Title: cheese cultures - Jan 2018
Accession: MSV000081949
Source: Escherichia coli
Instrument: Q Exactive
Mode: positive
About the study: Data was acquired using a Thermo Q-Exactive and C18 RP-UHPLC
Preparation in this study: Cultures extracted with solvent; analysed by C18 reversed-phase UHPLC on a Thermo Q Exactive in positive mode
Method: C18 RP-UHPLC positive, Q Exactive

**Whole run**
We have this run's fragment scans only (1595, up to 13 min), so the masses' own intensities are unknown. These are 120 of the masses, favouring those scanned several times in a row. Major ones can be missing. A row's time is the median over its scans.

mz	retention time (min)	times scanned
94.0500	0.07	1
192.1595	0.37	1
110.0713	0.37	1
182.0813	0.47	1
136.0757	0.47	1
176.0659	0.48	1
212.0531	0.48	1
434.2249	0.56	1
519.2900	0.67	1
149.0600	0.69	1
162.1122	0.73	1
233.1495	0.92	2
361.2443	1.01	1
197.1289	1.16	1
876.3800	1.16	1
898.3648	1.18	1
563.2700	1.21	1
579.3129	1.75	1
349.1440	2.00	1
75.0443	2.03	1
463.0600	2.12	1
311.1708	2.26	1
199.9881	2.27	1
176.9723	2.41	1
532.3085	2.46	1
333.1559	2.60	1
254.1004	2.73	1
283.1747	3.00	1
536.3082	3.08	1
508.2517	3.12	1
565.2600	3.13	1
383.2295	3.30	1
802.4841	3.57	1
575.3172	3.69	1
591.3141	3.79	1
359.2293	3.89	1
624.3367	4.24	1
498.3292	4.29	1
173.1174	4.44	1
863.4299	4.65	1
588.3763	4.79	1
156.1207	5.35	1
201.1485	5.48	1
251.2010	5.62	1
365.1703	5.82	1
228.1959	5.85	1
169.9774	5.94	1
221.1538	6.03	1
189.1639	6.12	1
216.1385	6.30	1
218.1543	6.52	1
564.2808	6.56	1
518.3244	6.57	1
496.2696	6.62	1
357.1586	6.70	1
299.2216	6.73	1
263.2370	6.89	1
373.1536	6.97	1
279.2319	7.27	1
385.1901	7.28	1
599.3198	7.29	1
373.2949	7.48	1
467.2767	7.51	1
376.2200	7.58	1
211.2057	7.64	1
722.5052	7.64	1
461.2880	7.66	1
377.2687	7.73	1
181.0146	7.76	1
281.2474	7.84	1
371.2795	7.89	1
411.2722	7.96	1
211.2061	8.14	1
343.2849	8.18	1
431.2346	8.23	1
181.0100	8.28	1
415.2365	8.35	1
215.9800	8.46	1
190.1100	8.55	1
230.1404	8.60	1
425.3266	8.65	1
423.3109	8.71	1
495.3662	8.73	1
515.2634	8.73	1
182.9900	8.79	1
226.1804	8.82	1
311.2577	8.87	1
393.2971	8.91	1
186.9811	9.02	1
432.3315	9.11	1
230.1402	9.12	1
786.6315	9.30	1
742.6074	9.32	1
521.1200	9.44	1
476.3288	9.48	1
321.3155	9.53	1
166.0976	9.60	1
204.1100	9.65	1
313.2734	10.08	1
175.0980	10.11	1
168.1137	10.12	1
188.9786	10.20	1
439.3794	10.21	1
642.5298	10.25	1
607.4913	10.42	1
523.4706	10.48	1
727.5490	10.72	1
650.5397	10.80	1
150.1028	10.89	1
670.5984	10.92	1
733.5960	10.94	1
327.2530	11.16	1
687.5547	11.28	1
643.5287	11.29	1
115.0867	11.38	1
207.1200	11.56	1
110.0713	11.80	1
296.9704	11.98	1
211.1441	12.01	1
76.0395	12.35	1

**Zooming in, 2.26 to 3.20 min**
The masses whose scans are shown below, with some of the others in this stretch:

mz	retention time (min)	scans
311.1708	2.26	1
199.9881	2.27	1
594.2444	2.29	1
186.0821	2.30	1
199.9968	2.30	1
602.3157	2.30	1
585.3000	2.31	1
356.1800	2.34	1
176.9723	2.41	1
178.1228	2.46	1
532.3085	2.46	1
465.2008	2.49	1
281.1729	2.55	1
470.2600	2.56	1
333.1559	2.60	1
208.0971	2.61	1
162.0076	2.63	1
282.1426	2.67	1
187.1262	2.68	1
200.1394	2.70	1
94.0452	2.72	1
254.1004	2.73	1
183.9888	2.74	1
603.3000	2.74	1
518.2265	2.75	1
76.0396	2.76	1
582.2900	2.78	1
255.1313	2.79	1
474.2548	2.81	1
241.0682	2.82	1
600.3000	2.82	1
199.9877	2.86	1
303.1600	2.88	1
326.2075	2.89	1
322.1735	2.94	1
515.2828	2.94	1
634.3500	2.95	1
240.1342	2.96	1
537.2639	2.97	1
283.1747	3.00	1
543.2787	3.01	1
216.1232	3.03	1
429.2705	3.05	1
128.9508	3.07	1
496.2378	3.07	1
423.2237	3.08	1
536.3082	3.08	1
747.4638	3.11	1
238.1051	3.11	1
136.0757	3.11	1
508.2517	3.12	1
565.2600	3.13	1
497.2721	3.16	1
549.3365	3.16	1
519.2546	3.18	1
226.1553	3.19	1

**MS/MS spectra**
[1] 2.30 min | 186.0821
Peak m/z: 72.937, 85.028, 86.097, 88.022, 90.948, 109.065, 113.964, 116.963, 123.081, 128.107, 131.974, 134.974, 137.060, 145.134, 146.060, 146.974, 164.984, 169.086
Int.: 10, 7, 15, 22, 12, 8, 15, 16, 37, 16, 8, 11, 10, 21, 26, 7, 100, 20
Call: By mass alone: 123.081 C8H11O+, 109.065 C7H9O+. No confident formula. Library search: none.

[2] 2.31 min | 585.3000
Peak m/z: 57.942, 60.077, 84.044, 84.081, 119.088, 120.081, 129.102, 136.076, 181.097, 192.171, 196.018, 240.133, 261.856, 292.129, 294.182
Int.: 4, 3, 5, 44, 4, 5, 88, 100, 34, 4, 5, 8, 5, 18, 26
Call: By mass alone: 136.076 C8H10NO+, 129.102 C6H13N2O+, 84.081 C5H10N+. Commonly read as 136.076 (tyrosine immonium), 84.081 (lysine or pipecolate immonium), though other structures fit. No confident formula. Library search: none.

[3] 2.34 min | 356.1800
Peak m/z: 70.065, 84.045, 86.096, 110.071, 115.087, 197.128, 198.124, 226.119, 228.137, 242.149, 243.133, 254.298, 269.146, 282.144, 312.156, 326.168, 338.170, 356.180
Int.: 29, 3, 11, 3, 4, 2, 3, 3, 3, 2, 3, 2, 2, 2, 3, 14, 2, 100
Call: By mass alone: 115.087 C5H11N2O+, 110.071 C5H8N3+, 86.096 C5H12N+, 84.045 C4H6NO+, 70.065 C4H8N+. Commonly read as 86.096 (leucine or isoleucine immonium), 70.065 (proline immonium), though other structures fit. Ranked ion formulas (unconfirmed): C20H26N3OS+ 0.16. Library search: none.

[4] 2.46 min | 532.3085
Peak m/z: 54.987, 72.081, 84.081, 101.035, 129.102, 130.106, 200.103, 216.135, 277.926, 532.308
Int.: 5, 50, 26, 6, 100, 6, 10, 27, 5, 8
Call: By mass alone: 129.102 C6H13N2O+, 84.081 C5H10N+, 72.081 C4H10N+. Commonly read as 84.081 (lysine or pipecolate immonium), though other structures fit. No confident formula. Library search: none.

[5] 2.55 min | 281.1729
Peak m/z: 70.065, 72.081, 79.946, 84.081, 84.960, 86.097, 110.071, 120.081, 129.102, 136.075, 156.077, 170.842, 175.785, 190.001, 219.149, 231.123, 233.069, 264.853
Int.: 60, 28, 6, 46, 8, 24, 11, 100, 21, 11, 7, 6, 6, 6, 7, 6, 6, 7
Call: By mass alone: 120.081 C8H10N+, 86.097 C5H12N+, 84.081 C5H10N+, 72.081 C4H10N+, 70.065 C4H8N+. Commonly read as 120.081 (phenylalanine immonium), 86.097 (leucine or isoleucine immonium), 84.081 (lysine or pipecolate immonium), though other structures fit. No confident formula. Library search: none.

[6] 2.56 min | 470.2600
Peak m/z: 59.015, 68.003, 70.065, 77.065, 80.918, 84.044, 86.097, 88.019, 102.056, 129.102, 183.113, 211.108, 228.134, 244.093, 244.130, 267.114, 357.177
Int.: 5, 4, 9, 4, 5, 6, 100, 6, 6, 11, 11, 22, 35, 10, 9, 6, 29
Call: By mass alone: 129.102 C6H13N2O+, 102.056 C4H8NO2+, 86.097 C5H12N+, 84.044 C4H6NO+, 70.065 C4H8N+. Commonly read as 86.097 (leucine or isoleucine immonium), though other structures fit. No confident formula. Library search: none.

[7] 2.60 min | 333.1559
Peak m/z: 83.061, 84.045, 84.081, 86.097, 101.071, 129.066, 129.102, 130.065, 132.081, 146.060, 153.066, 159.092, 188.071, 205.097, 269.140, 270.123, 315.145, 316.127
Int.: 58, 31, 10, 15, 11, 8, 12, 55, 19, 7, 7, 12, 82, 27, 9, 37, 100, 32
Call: Losses from the precursor: H2O to 315.145. Fragment formulas: 315.145 C16H19N4O3+, 188.071 C11H10NO2+. [M+H]+ of C16H20N4O4; a weak lead is Glutaminyl-tryptophan, NC(=O)CCC(N)C(=O)NC(Cc1c[nH]c2ccccc12)C(=O)O or something close to it.

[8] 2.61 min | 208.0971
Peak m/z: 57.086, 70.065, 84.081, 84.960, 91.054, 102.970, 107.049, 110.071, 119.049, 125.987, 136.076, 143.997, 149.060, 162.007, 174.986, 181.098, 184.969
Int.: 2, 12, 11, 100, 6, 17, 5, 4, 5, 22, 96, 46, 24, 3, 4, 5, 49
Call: Tentative composition C11H14NO3+. The call may need more than this one scan. Some main peaks are unassigned, so the spectrum may be mixed.

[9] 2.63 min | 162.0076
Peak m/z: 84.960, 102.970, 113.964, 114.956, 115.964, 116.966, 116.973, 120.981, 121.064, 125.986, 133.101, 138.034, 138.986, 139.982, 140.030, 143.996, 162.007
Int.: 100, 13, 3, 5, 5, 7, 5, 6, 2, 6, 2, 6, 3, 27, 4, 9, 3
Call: Likely inorganic or metal-containing ion.

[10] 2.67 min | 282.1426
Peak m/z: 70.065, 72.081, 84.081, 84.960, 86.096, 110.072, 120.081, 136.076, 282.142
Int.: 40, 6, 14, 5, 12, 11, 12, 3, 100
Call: By mass alone: 86.096 C5H12N+, 84.081 C5H10N+, 72.081 C4H10N+, 70.065 C4H8N+. Commonly read as 86.096 (leucine or isoleucine immonium), 84.081 (lysine or pipecolate immonium), 70.065 (proline immonium), though other structures fit. Ranked ion formulas (unconfirmed): C11H21N3NaO4+ 0.11. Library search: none.

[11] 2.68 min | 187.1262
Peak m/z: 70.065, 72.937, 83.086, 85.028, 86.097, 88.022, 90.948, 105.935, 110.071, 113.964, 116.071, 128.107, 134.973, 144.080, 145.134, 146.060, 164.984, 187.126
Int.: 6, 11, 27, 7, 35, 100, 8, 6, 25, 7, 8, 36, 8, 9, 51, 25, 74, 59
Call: The ion is C9H19N2S+. A better scan would help confirm this.

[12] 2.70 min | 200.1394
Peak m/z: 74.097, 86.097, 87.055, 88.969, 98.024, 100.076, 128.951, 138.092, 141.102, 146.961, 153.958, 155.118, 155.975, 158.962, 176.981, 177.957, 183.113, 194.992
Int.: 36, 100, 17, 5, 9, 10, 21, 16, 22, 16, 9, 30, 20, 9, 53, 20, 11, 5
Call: Losses from the precursor: NH3 to 183.113, CH3NO to 155.118. Fragments: 155.118 C8H15N2O+, 141.102 C7H13N2O+, 138.092 C8H12NO+, 87.055 C3H7N2O+, 86.097 C5H12N+, 74.097 C4H12N+. Tentative composition C9H18N3O2+. Likely class: Carboxylic acids and derivatives.

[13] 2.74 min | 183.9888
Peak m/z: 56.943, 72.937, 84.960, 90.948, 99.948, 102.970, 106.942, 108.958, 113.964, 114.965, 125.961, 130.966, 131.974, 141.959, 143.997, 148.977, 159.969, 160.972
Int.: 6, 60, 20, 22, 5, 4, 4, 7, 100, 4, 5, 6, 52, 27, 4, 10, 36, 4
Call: Likely inorganic or metal-containing ion.

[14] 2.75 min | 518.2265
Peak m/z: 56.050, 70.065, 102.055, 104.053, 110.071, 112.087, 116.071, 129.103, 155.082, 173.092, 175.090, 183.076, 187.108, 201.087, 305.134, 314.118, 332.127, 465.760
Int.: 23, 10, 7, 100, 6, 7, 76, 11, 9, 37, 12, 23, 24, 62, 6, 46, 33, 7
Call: By mass alone: 173.092 C7H13N2O3+, 129.103 C6H13N2O+, 116.071 C5H10NO2+, 70.065 C4H8N+, 56.050 C3H6N+. No confident formula. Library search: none.

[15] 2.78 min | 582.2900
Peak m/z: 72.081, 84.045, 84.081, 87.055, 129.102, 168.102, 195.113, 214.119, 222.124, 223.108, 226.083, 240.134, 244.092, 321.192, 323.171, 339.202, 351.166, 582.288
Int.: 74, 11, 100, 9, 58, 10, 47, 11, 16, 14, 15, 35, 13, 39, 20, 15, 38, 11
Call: Tentative composition C25H40N7O9+. Another ion of the same compound would help confirm this.

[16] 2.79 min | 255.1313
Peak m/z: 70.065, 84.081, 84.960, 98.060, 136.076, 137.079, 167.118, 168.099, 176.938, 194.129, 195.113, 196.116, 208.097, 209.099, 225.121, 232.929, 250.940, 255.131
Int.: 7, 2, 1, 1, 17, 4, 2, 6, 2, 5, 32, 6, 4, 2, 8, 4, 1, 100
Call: Losses from the precursor: CH2O to 225.121. Tentative composition C10H20N2NaO4+. Another ion of the same compound would help confirm this.

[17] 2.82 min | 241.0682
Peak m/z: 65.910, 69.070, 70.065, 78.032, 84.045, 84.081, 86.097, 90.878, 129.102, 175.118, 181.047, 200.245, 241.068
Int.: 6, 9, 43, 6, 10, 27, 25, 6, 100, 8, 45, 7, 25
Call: Losses from the precursor: C2H4O2 to 181.047. By mass alone: 84.045 C4H6NO+, 70.065 C4H8N+, 69.070 C5H9+. Commonly read as 70.065 (proline immonium), though other structures fit. Ranked ion formulas (unconfirmed): C7H17N2O3S2+ 0.09. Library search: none.

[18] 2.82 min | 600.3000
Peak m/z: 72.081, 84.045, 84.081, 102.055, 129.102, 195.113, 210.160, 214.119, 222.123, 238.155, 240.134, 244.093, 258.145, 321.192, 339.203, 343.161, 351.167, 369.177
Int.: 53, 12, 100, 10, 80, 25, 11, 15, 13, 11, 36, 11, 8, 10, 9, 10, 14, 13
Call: Peaks explained: 240.134 C11H18N3O3+, 214.119 C9H16N3O3+, 195.113 C10H15N2O2+, 129.102 C6H13N2O+, 84.081 C5H10N+, 72.081 C4H10N+. Likely formula C25H41N7O10 ([M+H]+, ion C25H42N7O10+).
Candidates for C25H41N7O10 [M+H]+, with the chance of each:
CC(C)C(NC(=O)C(CCCCN)NC(=O)C1CCC(=O)N1)C(=O)NC(CC(N)=O)C(=O)NC(CCC(=O)O)C(=O)O (in silico): 18%
other: 82%

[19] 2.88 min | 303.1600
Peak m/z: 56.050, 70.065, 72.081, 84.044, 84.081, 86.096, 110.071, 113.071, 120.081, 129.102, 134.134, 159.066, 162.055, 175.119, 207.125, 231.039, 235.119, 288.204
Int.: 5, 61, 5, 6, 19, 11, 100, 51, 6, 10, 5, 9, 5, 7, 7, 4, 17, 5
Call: By mass alone: 113.071 C5H9N2O+, 110.071 C5H8N3+, 86.096 C5H12N+, 84.081 C5H10N+, 70.065 C4H8N+. Commonly read as 110.071 (histidine immonium), 84.081 (lysine or pipecolate immonium), 70.065 (proline immonium), though other structures fit. No confident formula. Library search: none.

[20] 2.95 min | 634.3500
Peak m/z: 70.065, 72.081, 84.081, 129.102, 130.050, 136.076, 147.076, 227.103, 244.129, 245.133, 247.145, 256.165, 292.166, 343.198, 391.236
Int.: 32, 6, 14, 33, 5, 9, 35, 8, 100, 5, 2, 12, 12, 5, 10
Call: By mass alone: 147.076 C5H11N2O3+, 136.076 C8H10NO+, 84.081 C5H10N+, 72.081 C4H10N+, 70.065 C4H8N+. Commonly read as 70.065 (proline immonium), though other structures fit. No confident formula. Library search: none.

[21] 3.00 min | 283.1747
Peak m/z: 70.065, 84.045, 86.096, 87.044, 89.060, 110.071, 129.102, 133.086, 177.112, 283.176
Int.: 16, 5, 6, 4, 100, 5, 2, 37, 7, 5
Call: By mass alone: 133.086 C6H13O3+, 89.060 C4H9O2+, 86.096 C5H12N+, 70.065 C4H8N+. Commonly read as 133.086 (polyethylene glycol unit), 89.060 (polyethylene glycol unit), 70.065 (proline immonium), though other structures fit. No confident formula. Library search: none.

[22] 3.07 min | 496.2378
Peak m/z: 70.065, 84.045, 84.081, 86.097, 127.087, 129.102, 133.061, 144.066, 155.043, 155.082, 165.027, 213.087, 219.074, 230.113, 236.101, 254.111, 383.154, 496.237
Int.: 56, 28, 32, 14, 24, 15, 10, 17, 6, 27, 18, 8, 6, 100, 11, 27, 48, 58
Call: Likely formula C20H35N5O8 ([M+Na]+, ion C20H35N5NaO8+). Another ion of the same compound would help confirm this.

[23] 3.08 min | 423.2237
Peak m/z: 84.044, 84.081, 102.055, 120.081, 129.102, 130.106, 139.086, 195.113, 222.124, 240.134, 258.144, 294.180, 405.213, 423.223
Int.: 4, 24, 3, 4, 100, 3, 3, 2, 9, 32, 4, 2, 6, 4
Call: Peaks explained: 405.213 C20H29N4O5+, 240.134 C11H18N3O3+, 222.124 C11H16N3O2+, 129.102 C6H13N2O+, 84.081 C5H10N+, 84.044 C4H6NO+. [M+H]+ of C20H30N4O6; a weak lead is Glu-Lys-Phe, NCCCCC(NC(=O)C(N)CCC(=O)O)C(=O)NC(Cc1ccccc1)C(=O)O or something close to it.

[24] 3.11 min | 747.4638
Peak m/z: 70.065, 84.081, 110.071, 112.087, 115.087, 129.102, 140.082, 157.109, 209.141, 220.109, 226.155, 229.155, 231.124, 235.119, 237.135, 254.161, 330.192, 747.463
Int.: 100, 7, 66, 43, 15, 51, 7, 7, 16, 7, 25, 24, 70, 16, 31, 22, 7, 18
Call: By mass alone: 129.102 C6H13N2O+, 115.087 C5H11N2O+, 112.087 C5H10N3+, 110.071 C5H8N3+, 70.065 C4H8N+. Commonly read as 110.071 (histidine immonium), 70.065 (proline immonium), though other structures fit. No confident formula. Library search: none.

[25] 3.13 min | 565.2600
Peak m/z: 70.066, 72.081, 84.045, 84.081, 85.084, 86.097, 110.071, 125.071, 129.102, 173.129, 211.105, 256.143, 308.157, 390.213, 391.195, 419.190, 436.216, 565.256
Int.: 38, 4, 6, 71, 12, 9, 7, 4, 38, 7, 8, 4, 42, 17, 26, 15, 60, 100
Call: Losses from the precursor: C5H7NO3 to 436.216. By mass alone: 173.129 C8H17N2O2+, 110.071 C5H8N3+, 86.097 C5H12N+, 84.081 C5H10N+, 70.066 C4H8N+. Commonly read as 84.081 (lysine or pipecolate immonium), 70.066 (proline immonium), though other structures fit. No confident formula. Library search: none.

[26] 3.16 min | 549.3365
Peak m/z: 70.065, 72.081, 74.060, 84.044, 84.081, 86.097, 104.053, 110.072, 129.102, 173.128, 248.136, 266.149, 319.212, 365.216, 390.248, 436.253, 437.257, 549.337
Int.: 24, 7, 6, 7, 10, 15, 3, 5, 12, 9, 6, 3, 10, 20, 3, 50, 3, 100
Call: Fragment formulas: 436.253 C19H35N5NaO5+, 173.128 C8H17N2O2+, 129.102 C6H13N2O+, 86.097 C5H12N+, 84.081 C5H10N+, 70.065 C4H8N+. Tentative composition C25H46N6NaO6+.

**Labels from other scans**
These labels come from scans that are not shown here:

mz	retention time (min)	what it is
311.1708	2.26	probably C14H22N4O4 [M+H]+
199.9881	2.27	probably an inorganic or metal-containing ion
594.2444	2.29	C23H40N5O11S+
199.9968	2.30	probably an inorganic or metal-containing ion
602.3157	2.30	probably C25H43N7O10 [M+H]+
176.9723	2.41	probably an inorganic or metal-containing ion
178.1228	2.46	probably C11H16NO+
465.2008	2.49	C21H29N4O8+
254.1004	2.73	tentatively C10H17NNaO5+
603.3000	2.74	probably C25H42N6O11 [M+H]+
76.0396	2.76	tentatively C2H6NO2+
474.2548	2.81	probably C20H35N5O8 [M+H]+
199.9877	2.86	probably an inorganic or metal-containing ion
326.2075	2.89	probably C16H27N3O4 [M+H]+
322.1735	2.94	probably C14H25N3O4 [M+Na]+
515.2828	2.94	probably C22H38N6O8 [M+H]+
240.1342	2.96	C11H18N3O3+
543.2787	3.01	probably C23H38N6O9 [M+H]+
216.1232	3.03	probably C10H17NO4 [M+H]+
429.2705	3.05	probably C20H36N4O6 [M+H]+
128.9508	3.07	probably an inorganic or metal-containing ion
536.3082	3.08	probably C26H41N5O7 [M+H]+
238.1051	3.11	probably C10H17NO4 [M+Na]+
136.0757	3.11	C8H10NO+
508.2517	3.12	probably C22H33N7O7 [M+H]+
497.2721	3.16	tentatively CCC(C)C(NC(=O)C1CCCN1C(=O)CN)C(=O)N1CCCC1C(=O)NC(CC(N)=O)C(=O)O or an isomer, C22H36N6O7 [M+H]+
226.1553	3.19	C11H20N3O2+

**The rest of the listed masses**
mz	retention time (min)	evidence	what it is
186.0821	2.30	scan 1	unknown
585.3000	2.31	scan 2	unknown
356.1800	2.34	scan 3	unknown
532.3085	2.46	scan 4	unknown
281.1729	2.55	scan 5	unknown
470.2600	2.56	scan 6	unknown
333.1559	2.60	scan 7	tentatively Glutaminyl-tryptophan or an isomer, C16H20N4O4 [M+H]+
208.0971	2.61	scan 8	tentatively C11H14NO3+ (the spectrum may be mixed)
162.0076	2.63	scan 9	probably an inorganic or metal-containing ion
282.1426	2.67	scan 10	unknown
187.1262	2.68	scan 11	probably C9H19N2S+
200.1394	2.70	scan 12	tentatively C9H18N3O2+
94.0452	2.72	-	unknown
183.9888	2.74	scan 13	probably an inorganic or metal-containing ion
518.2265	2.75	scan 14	unknown
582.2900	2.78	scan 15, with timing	probably [M+H-H2O]+ of the molecule that gives 600.3000 (C25H41N7O10)
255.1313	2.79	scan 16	tentatively C10H20N2NaO4+
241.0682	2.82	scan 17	unknown
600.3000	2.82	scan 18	probably C25H41N7O10 [M+H]+
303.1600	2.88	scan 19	unknown
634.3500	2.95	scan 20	unknown
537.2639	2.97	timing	probably [M+Na]+ of the molecule that gives 515.2828 (C22H38N6O8)
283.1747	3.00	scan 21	unknown
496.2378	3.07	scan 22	probably C20H35N5O8 [M+Na]+
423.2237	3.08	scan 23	tentatively Glu-Lys-Phe or an isomer, C20H30N4O6 [M+H]+
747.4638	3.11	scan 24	unknown
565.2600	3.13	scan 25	unknown
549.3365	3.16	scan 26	tentatively C25H46N6NaO6+
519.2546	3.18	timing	probably [M+Na]+ of the molecule that gives 497.2721 (C22H36N6O7)

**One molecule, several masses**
- At 2.82 min, 2 masses probably come from one molecule, C25H41N7O10: 600.3000 [M+H]+ and 582.2900 [M+H-H2O]+.
- At 2.94 min, 2 masses probably come from one molecule, C22H38N6O8: 515.2828 [M+H]+ and 537.2639 [M+Na]+.
- At 3.16 min, 2 masses probably come from one molecule, tentatively CCC(C)C(NC(=O)C1CCCN1C(=O)CN)C(=O)N1CCCC1C(=O)NC(CC(N)=O)C(=O)O or an isomer (C22H36N6O7): 497.2721 [M+H]+ and 519.2546 [M+Na]+.